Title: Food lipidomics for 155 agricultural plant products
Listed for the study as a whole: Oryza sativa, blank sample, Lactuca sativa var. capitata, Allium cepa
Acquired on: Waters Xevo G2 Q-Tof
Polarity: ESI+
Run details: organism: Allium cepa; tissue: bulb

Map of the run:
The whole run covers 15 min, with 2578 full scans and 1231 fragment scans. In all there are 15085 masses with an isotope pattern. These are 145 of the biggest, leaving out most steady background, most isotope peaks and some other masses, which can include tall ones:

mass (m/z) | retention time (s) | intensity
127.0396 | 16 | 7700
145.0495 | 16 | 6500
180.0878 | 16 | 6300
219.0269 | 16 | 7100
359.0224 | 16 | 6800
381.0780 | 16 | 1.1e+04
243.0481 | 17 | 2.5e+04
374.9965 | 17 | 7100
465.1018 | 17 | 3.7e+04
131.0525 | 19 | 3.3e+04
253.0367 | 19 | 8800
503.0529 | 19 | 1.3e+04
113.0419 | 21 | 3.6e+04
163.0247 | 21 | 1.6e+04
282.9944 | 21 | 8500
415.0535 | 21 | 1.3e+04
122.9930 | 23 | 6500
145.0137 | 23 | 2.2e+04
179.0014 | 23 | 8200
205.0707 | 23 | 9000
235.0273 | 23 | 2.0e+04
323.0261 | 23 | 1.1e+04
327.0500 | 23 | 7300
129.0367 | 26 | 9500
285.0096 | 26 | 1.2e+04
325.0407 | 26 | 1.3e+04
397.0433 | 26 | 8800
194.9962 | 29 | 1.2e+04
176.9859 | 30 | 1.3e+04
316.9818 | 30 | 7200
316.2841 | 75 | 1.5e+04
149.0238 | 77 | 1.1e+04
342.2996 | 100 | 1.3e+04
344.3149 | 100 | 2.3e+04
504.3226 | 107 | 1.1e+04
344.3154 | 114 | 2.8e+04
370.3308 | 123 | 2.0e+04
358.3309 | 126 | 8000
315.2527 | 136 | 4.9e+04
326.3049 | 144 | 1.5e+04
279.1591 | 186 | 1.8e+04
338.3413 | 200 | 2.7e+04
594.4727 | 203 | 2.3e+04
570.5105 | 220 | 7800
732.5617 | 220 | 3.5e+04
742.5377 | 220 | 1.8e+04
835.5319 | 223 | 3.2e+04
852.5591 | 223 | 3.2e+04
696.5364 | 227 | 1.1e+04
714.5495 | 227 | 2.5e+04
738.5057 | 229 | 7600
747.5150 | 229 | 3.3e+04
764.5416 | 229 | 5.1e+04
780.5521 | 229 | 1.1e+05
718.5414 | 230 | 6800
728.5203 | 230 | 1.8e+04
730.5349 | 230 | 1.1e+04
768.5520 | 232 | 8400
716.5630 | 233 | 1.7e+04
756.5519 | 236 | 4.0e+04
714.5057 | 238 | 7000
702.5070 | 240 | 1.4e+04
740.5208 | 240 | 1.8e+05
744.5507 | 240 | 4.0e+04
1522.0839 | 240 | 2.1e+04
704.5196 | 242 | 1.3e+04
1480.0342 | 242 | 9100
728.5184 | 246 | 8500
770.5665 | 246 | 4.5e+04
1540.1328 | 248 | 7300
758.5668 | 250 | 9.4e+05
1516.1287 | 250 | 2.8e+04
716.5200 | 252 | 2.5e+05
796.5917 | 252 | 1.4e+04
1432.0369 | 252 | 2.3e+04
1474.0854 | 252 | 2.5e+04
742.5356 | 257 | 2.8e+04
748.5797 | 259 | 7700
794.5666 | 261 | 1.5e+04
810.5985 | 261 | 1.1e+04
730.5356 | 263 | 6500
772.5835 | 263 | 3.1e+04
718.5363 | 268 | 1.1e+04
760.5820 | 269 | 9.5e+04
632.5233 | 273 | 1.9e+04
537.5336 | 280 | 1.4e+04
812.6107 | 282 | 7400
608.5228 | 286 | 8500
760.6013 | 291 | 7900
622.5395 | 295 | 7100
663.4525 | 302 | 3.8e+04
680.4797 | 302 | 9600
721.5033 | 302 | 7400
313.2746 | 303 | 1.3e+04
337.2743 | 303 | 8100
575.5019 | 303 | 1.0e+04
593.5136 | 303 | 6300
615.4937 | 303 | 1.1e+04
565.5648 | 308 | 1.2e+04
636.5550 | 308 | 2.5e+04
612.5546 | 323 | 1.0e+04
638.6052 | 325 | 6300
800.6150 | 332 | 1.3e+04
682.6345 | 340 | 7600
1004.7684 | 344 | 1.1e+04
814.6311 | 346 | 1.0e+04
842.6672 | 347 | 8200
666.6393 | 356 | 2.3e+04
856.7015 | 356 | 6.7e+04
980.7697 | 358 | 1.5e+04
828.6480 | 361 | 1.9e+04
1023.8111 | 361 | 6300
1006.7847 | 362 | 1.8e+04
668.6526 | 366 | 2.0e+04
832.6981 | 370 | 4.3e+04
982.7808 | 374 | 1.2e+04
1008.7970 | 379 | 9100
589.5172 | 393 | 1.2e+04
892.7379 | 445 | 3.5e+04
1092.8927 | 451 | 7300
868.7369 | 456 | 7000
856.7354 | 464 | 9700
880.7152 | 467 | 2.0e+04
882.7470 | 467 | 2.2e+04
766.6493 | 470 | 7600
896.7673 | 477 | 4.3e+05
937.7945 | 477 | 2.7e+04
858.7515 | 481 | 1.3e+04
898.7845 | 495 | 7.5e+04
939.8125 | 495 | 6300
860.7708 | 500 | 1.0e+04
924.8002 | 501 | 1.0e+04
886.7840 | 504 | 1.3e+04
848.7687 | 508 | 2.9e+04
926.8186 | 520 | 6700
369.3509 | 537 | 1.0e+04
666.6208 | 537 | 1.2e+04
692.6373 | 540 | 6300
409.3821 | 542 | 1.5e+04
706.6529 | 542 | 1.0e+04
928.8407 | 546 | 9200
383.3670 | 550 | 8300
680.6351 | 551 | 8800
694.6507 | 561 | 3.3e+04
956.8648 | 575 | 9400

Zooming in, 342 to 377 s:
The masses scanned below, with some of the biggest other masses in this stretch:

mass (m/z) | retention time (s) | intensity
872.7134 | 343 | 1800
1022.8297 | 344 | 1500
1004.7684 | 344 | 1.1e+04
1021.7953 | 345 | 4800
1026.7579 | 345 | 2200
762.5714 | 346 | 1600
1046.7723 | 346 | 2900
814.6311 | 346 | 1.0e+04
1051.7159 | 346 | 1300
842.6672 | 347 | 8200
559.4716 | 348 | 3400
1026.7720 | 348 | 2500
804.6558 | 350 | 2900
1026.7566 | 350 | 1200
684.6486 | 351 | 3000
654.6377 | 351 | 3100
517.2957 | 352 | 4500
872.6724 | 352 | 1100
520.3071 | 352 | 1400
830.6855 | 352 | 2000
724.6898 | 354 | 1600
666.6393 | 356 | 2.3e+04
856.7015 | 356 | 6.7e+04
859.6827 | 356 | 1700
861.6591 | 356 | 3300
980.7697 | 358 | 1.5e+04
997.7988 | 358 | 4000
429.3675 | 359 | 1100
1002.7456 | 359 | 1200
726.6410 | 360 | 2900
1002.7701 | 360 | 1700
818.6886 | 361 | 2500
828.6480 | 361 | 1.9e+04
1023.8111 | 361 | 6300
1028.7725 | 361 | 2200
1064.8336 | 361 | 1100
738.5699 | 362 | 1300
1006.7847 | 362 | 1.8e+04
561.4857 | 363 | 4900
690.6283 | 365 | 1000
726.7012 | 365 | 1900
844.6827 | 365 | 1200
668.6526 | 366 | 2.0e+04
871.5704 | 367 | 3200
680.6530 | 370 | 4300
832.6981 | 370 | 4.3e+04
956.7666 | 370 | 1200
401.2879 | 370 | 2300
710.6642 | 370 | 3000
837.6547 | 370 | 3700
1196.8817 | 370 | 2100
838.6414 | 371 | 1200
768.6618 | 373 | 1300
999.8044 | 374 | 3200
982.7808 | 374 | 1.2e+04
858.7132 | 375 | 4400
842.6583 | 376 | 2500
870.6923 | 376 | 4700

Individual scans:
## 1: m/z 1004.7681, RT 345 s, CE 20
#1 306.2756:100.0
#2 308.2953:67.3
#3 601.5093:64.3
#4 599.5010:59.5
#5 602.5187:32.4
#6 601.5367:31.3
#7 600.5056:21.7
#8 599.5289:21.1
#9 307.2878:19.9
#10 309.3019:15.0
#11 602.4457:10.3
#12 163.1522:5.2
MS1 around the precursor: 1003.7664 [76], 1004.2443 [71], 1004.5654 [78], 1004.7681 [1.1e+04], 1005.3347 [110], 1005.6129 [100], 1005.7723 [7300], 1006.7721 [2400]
Peaks explained: 599.5010 C39H67O4+, 308.2953 C20H38NO+. Composition C59H107NO9P+; not identified further. Confidence 0.94. Likely class: Glycerophospholipids.

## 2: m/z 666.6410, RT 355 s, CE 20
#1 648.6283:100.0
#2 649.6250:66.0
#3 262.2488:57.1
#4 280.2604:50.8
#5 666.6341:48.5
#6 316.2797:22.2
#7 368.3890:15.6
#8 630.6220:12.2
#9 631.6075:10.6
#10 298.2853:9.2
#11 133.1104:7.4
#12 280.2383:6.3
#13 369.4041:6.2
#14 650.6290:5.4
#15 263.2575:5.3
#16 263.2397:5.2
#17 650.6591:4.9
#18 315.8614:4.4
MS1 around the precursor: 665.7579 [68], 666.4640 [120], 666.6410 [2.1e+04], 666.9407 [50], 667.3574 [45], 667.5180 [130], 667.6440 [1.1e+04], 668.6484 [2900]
Composition C42H84NO4+; not identified further. This scan alone may not settle the call. Some main peaks are unassigned, so the spectrum may be mixed.

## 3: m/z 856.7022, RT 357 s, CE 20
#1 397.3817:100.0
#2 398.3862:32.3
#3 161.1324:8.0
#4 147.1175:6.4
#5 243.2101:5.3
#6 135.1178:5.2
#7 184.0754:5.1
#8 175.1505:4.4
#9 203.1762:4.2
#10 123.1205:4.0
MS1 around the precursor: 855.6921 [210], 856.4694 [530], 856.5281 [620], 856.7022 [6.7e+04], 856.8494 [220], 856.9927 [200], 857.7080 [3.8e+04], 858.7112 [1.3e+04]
Tentatively CCCCCC=CCC=CCCCCCCCC(=O)OCC1OC(OC2CCC3(C)C(=CCC4C3CCC3(C)C(C(C)CCC(CC)C(C)C)CCC43)C2)C(O)C(O)C1O or a related isomer (C53H90O7, [M+NH4]+). Confidence 0.63. Likely class: Steroids and steroid derivatives.

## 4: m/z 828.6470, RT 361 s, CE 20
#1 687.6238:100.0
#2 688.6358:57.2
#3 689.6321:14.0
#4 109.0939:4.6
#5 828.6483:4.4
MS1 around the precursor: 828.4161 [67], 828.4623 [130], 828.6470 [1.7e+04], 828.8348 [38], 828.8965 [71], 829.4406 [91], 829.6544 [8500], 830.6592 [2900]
PE 42:2, C47H90NO8P, [M+H]+; phosphatidylethanolamine by its class-specific fragments.

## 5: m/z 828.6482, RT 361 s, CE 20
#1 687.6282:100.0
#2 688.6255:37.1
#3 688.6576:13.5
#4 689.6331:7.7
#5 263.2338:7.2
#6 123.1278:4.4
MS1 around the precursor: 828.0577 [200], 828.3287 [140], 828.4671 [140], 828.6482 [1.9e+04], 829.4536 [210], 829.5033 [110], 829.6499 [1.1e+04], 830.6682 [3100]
Fragment formulas: 688.6255 C44H82NO4+, 687.6282 C45H83O4+. Fragments are those of a phosphatidylethanolamine. Mass fits PE 42:2, C47H90NO8P, as [M+H]+.

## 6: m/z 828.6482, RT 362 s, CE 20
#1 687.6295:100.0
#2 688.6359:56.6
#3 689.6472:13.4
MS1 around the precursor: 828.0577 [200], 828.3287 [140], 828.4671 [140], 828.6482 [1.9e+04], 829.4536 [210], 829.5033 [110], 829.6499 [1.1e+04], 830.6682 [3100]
Peaks explained: 689.6472 C45H85O4+, 688.6359 C41H87NO4P+, 687.6295 C45H83O4+. PE 42:2, C47H90NO8P, [M+H]+; phosphatidylethanolamine by its class-specific fragments.

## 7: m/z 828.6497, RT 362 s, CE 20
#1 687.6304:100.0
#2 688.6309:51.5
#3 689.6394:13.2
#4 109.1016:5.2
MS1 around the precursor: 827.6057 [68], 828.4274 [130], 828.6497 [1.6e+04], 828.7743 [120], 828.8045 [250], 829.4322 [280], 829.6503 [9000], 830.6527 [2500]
Fragments: 687.6304 C45H83O4+, 109.1016 C8H13+. phosphatidylethanolamine; PE 42:2; C47H90NO8P; [M+H]+.

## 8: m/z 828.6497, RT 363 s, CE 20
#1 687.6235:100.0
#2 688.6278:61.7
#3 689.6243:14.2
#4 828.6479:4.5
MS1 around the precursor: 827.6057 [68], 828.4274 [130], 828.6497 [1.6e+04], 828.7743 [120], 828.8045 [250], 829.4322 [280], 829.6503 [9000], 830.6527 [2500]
phosphatidylethanolamine; PE 42:2; C47H90NO8P; [M+H]+.

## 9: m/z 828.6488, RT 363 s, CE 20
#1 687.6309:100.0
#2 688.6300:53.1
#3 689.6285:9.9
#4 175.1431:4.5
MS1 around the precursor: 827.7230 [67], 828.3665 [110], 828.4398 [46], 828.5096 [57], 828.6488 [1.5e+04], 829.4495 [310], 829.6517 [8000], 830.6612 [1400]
phosphatidylethanolamine; PE 42:2; C47H90NO8P; [M+H]+. Sum composition; the individual chains are not resolved.

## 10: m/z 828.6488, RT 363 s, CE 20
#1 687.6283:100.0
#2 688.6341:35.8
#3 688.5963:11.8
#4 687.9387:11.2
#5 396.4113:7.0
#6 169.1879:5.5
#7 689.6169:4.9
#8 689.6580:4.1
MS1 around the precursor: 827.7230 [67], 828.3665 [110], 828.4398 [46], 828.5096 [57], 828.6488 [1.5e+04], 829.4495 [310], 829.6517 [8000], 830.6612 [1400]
Fragment formulas: 688.5963 C40H83NO5P+, 687.6283 C45H83O4+. Lipid: PE 42:2 (C47H90NO8P, [M+H]+). Sum composition; the individual chains are not resolved.

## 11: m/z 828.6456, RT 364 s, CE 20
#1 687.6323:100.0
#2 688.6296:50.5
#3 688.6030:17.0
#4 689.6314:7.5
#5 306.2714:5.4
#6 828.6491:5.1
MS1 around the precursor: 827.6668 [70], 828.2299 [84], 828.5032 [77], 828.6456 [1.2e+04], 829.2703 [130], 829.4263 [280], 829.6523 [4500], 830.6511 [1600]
[M+H]+ of PE 42:2, C47H90NO8P (rule-based lipid annotation). Only the total of carbons and double bonds is known.

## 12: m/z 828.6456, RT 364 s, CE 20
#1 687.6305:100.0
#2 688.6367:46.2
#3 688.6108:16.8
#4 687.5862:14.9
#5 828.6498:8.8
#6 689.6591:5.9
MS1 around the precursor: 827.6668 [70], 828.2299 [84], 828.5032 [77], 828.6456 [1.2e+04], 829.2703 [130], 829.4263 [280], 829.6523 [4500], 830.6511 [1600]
Assigned ions: 687.6305 C45H83O4+, 687.5862 C44H80O3P+. Level 3: PE 42:2 | C47H90NO8P | [M+H]+. Only the total of carbons and double bonds is known.

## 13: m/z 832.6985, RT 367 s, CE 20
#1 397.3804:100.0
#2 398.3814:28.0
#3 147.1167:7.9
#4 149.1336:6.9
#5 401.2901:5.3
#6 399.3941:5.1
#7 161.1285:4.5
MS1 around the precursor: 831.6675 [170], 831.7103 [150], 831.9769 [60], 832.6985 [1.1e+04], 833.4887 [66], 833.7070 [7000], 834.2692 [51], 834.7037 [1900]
Composition C51H94NO7+; not identified further. Confidence 0.99. Likely class: Steroids and steroid derivatives.

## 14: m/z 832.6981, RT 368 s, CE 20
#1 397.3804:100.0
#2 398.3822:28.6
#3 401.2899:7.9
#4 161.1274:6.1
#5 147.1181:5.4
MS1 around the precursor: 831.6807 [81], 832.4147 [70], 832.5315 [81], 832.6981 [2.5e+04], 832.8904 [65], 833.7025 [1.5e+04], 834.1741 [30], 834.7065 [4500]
Neutral formula C51H90O7 ([M+NH4]+); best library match Sitoindoside I, SMILES C1CC(OC2OC(COC(=O)CCCCCCCCCCCCCCC)C(O)C(O)C2O)CC2=CCC3C(CCC4(C)C(C(C)CCC(CC)C(C)C)CCC34)C12C. Branching and double-bond position are not determined by this spectrum. (Steroids and steroid derivatives)

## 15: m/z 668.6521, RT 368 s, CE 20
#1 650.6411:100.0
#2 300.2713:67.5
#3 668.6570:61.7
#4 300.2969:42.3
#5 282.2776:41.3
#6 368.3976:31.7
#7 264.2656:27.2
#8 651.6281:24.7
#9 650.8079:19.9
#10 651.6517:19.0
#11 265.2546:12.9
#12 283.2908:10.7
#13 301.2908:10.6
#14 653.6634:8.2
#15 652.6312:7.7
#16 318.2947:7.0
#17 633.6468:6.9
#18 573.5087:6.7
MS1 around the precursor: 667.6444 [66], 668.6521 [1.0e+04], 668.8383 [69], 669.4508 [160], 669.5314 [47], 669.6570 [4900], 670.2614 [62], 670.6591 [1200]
Ion C42H86NO4+, likely [M+H]+ of C42H85NO4; structure open. Confidence 0.78. Likely class: Sphingolipids.

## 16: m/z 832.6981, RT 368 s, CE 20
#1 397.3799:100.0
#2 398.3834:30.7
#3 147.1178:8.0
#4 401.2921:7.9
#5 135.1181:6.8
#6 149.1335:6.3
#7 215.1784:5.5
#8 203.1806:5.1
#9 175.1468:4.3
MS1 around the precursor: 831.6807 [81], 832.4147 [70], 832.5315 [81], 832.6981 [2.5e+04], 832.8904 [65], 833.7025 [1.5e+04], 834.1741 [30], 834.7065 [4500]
Assigned product ions: 397.3799 C29H49+, 147.1178 C11H15+, 135.1181 C10H15+. [M+NH4]+, C51H90O7, C(OC(=O)CCCCCCCCCCCCCCC)C1OC(OC2CCC3(C)C(=CCC4C3CCC3(C)C(C(C)CCC(CC)C(C)C)CCC43)C2)C(O)C(O)C1O, Sitoindoside I [level 2] Chain, branch and double-bond positions are not determined. Class: Lipids and lipid-like molecules > Steroids and steroid derivatives.

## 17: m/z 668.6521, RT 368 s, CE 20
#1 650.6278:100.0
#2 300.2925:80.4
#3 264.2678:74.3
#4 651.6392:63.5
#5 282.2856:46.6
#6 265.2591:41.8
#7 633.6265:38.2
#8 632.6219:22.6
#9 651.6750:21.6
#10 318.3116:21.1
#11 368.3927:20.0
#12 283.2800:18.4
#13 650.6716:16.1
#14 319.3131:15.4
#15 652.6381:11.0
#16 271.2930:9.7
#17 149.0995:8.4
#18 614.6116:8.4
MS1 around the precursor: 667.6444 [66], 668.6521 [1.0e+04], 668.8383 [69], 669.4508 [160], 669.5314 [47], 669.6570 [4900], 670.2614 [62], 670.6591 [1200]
Composition C42H86NO4+; not identified further. This scan alone may not settle the call. Some main peaks are unassigned, so the spectrum may be mixed.

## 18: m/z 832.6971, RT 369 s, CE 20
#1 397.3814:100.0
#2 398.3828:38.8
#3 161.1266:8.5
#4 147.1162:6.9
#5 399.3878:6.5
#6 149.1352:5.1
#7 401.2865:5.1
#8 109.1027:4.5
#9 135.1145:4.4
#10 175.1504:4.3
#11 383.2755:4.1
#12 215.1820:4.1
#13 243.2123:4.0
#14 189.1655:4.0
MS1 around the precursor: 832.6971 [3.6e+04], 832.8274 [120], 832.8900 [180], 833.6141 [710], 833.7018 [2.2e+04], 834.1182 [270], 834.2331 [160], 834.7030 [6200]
Level 2: Sitoindoside I | C51H90O7 | [M+NH4]+ | CCCCCCCCCCCCCCCC(=O)OCC1OC(OC2CCC3(C)C(=CCC4C3CCC3(C)C(C(C)CCC(CC)C(C)C)CCC43)C2)C(O)C(O)C1O The spectrum does not place double bonds or branches. Belongs to Steroids and steroid derivatives.

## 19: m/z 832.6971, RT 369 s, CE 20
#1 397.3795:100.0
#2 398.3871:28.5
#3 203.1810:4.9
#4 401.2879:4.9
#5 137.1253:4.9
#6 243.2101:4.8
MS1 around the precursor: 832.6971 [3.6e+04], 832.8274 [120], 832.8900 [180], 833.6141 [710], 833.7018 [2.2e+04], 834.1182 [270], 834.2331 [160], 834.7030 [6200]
Composition C51H94NO7+; not identified further. This scan alone may not settle the call.

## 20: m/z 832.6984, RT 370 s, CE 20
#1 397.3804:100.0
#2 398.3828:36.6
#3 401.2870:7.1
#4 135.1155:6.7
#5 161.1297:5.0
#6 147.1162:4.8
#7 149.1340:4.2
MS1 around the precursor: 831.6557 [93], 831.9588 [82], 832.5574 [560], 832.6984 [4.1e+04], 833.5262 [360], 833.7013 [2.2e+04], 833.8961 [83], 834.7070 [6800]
Level 2: Sitoindoside I | C51H90O7 | [M+NH4]+ | C1(OC2CCC3(C)C(=CCC4C3CCC3(C)C(C(C)CCC(CC)C(C)C)CCC43)C2)OC(COC(=O)CCCCCCCCCCCCCCC)C(O)C(O)C1O Chain, branch and double-bond positions are not determined. Belongs to Lipids and lipid-like molecules > Steroids and steroid derivatives.

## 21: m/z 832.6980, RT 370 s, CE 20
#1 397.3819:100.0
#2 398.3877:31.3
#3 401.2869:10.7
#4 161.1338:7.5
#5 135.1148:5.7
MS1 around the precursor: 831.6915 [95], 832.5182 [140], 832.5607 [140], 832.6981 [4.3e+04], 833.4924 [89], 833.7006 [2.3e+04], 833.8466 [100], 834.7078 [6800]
[M+NH4]+, C51H90O7, C(CCCCCC)CCCCCCCCC(=O)OCC1OC(OC2CCC3(C)C(=CCC4C3CCC3(C)C(C(C)CCC(CC)C(C)C)CCC43)C2)C(O)C(O)C1O, Sitoindoside I [level 2] The spectrum does not place double bonds or branches. Belongs to Steroids and steroid derivatives.

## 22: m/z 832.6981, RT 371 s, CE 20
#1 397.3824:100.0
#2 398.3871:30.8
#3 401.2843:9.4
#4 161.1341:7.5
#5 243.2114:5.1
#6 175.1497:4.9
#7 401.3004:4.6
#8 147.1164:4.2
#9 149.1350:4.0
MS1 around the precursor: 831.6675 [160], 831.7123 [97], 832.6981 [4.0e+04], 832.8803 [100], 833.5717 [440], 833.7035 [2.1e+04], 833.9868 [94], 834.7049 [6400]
Fragment formulas: 401.2843 C29H37O+, 397.3824 C29H49+. Sitoindoside I, C51H90O7, [M+NH4]+, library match (level 2). SMILES CCCCCCCCCCCCCCCC(=O)OCC1OC(OC2CCC3(C)C(=CCC4C3CCC3(C)C(C(C)CCC(CC)C(C)C)CCC43)C2)C(O)C(O)C1O The spectrum does not place double bonds or branches. Class: Steroids and steroid derivatives.

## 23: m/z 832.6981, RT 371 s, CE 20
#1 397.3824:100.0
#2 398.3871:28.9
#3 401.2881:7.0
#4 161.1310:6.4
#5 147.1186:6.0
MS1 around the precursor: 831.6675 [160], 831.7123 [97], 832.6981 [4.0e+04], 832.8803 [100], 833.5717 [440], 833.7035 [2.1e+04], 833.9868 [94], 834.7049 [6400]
Assigned product ions: 401.2881 C22H41O6+, 397.3824 C29H49+. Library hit: Sitoindoside I; C51H90O7; [M+NH4]+; CCCCCCCCCCCCCCCC(=O)OCC1OC(OC2CCC3(C)C(=CCC4C3CCC3(C)C(C(C)CCC(CC)C(C)C)CCC43)C2)C(O)C(O)C1O. The spectrum does not place double bonds or branches. Compound class: Steroids and steroid derivatives.

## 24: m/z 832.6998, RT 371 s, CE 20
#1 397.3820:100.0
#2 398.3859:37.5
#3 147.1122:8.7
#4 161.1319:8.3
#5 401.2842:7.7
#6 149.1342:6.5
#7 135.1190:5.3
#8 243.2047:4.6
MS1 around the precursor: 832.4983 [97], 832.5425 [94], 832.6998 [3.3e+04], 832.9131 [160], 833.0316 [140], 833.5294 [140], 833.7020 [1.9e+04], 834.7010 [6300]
Assigned ions: 401.2842 C29H37O+, 397.3820 C29H49+, 161.1319 C12H17+. [M+NH4]+, C51H90O7, C(C)C(CCC(C)C1CCC2C3CC=C4CC(OC5OC(COC(=O)CCCCCCCCCCCCCCC)C(O)C(O)C5O)CCC4(C)C3CCC12C)C(C)C, Sitoindoside I [level 2] Branching and double-bond position are not determined by this spectrum. Compound class: Steroids and steroid derivatives.

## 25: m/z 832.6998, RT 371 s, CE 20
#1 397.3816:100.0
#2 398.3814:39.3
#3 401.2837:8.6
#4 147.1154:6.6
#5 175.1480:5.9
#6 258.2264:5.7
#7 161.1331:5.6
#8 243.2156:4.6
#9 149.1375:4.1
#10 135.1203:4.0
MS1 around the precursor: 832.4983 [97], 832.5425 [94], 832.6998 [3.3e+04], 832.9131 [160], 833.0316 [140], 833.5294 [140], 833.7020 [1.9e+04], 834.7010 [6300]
Composition C51H94NO7+; not identified further. Confidence 1.00. Likely class: Steroids and steroid derivatives.

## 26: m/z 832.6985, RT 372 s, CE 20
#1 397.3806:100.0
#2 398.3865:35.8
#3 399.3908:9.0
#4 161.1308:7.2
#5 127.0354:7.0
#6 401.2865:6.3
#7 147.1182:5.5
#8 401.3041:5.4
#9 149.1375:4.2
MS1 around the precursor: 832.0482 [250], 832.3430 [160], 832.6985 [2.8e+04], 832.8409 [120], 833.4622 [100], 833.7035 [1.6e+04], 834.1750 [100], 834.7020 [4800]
Assigned ions: 397.3806 C29H49+, 147.1182 C11H15+. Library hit: Sitoindoside I; C51H90O7; [M+NH4]+; CCCCCCCCCCCCCCCC(=O)OCC1OC(OC2CCC3(C)C(=CCC4C3CCC3(C)C(C(C)CCC(CC)C(C)C)CCC43)C2)C(O)C(O)C1O. Chain isomers are possible. (Lipids and lipid-like molecules / Steroids and steroid derivatives)

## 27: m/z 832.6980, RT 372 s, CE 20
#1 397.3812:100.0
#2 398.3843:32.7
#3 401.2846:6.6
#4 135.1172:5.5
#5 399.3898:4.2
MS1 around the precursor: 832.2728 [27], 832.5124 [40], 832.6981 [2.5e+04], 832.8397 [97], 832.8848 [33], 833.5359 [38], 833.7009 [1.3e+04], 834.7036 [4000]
[M+NH4]+, C51H90O7, CCCCCCCCCCCCCCCC(=O)OCC1OC(OC2CCC3(C)C(=CCC4C3CCC3(C)C(C(C)CCC(CC)C(C)C)CCC43)C2)C(O)C(O)C1O, Sitoindoside I [level 2] Branching and double-bond position are not determined by this spectrum. Compound class: Lipids and lipid-like molecules > Steroids and steroid derivatives.

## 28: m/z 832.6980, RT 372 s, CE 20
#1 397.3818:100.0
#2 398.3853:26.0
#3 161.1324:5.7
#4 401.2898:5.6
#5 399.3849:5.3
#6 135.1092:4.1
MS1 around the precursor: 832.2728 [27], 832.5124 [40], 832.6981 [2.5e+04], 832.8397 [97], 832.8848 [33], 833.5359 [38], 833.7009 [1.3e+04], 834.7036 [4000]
Peaks explained: 401.2898 C22H41O6+, 397.3818 C29H49+, 161.1324 C12H17+. Level 3: C51H90O7 | [M+NH4]+ | Sitoindoside I or isomer | C1CC(C(C)CCC(CC)C(C)C)C2(C)CCC3C(CC=C4CC(OC5OC(COC(=O)CCCCCCCCCCCCCCC)C(O)C(O)C5O)CCC43C)C12 Chain isomers are possible. (Lipids and lipid-like molecules > Steroids and steroid derivatives)

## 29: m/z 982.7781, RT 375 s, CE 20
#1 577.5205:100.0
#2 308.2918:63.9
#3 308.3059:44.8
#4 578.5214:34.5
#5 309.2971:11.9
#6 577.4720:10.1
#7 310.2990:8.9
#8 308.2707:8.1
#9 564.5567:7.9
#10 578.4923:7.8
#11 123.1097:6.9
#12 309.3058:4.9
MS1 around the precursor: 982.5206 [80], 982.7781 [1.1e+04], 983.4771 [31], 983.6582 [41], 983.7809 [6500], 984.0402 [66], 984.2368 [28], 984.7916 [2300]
Composition C57H109NO9P+; not identified further. Confidence 0.93. Likely class: Glycerophospholipids.

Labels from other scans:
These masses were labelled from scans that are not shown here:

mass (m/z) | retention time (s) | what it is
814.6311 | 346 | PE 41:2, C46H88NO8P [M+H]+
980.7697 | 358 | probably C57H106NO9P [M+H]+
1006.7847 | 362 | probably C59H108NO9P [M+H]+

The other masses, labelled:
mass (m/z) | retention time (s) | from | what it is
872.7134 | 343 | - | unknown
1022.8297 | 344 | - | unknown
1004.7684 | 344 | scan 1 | C59H107NO9P+, which with 1026.7579 and 1021.7953 fits [M+H]+ of C59H106NO9P
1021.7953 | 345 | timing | probably [M+NH4]+ of the molecule that gives 1004.7684 (C59H106NO9P)
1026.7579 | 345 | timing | probably [M+Na]+ of the molecule that gives 1004.7684 (C59H106NO9P)
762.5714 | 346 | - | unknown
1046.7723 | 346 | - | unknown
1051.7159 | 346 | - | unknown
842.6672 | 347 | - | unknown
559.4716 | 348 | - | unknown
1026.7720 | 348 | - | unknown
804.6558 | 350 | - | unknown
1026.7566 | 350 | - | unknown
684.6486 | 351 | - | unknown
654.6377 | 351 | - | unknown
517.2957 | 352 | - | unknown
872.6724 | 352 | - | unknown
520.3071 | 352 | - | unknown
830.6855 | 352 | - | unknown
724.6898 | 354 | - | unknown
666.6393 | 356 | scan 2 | probably C42H84NO4+ (the spectrum may be mixed)
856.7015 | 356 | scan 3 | tentatively CCCCCC=CCC=CCCCCCCCC(=O)OCC1OC(OC2CCC3(C)C(=CCC4C3CCC3(C)C(C(C)CCC(CC)C(C)C)CCC43)C2)C(O)C(O)C1O or an isomer, C53H90O7 [M+NH4]+
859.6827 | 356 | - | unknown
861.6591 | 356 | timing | probably [M+Na]+ of the molecule that gives 856.7015 (C53H90O7)
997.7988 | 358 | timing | probably [M+NH4]+ of the molecule that gives 980.7697 (C57H106NO9P)
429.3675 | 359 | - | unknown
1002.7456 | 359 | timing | probably [M+Na]+ of the molecule that gives 980.7697 (C57H106NO9P)
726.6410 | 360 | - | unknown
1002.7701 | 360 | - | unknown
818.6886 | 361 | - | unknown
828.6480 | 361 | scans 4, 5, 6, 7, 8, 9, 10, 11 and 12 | PE 42:2, C47H90NO8P [M+H]+
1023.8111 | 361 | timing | probably [M+NH4]+ of the molecule that gives 1006.7847 (C59H108NO9P)
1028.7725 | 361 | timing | probably [M+Na]+ of the molecule that gives 1006.7847 (C59H108NO9P)
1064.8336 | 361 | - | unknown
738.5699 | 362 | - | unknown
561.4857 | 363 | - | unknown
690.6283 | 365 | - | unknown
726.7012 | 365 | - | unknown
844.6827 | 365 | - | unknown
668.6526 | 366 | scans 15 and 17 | probably C42H85NO4 [M+H]+
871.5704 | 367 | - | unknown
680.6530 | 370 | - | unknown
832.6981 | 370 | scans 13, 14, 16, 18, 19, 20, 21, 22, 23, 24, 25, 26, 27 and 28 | putatively Sitoindoside I or an isomer, C51H90O7 [M+NH4]+
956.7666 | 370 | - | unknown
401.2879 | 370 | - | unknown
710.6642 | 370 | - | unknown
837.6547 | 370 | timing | probably [M+Na]+ of the molecule that gives 832.6981 (putatively Sitoindoside I or an isomer)
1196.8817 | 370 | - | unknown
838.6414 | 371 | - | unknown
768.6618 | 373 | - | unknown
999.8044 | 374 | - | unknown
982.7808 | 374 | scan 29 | C57H109NO9P+
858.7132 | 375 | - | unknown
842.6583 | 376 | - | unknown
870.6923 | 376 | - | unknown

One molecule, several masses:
- At 344 s, 3 masses probably come from one molecule, C59H106NO9P: 1004.7684 [M+H]+, 1026.7579 [M+Na]+ and 1021.7953 [M+NH4]+.
- At 356 s, 2 masses probably come from one molecule, tentatively CCCCCC=CCC=CCCCCCCCC(=O)OCC1OC(OC2CCC3(C)C(=CCC4C3CCC3(C)C(C(C)CCC(CC)C(C)C)CCC43)C2)C(O)C(O)C1O or an isomer (C53H90O7): 856.7015 [M+NH4]+ and 861.6591 [M+Na]+.
- At 358 s, 3 masses probably come from one molecule, C57H106NO9P: 980.7697 [M+H]+, 1002.7456 [M+Na]+ and 997.7988 [M+NH4]+.
- At 362 s, 3 masses probably come from one molecule, C59H108NO9P: 1006.7847 [M+H]+, 1028.7725 [M+Na]+ and 1023.8111 [M+NH4]+.
- At 370 s, 2 masses probably come from one molecule, putatively Sitoindoside I or an isomer (C51H90O7): 832.6981 [M+NH4]+ and 837.6547 [M+Na]+.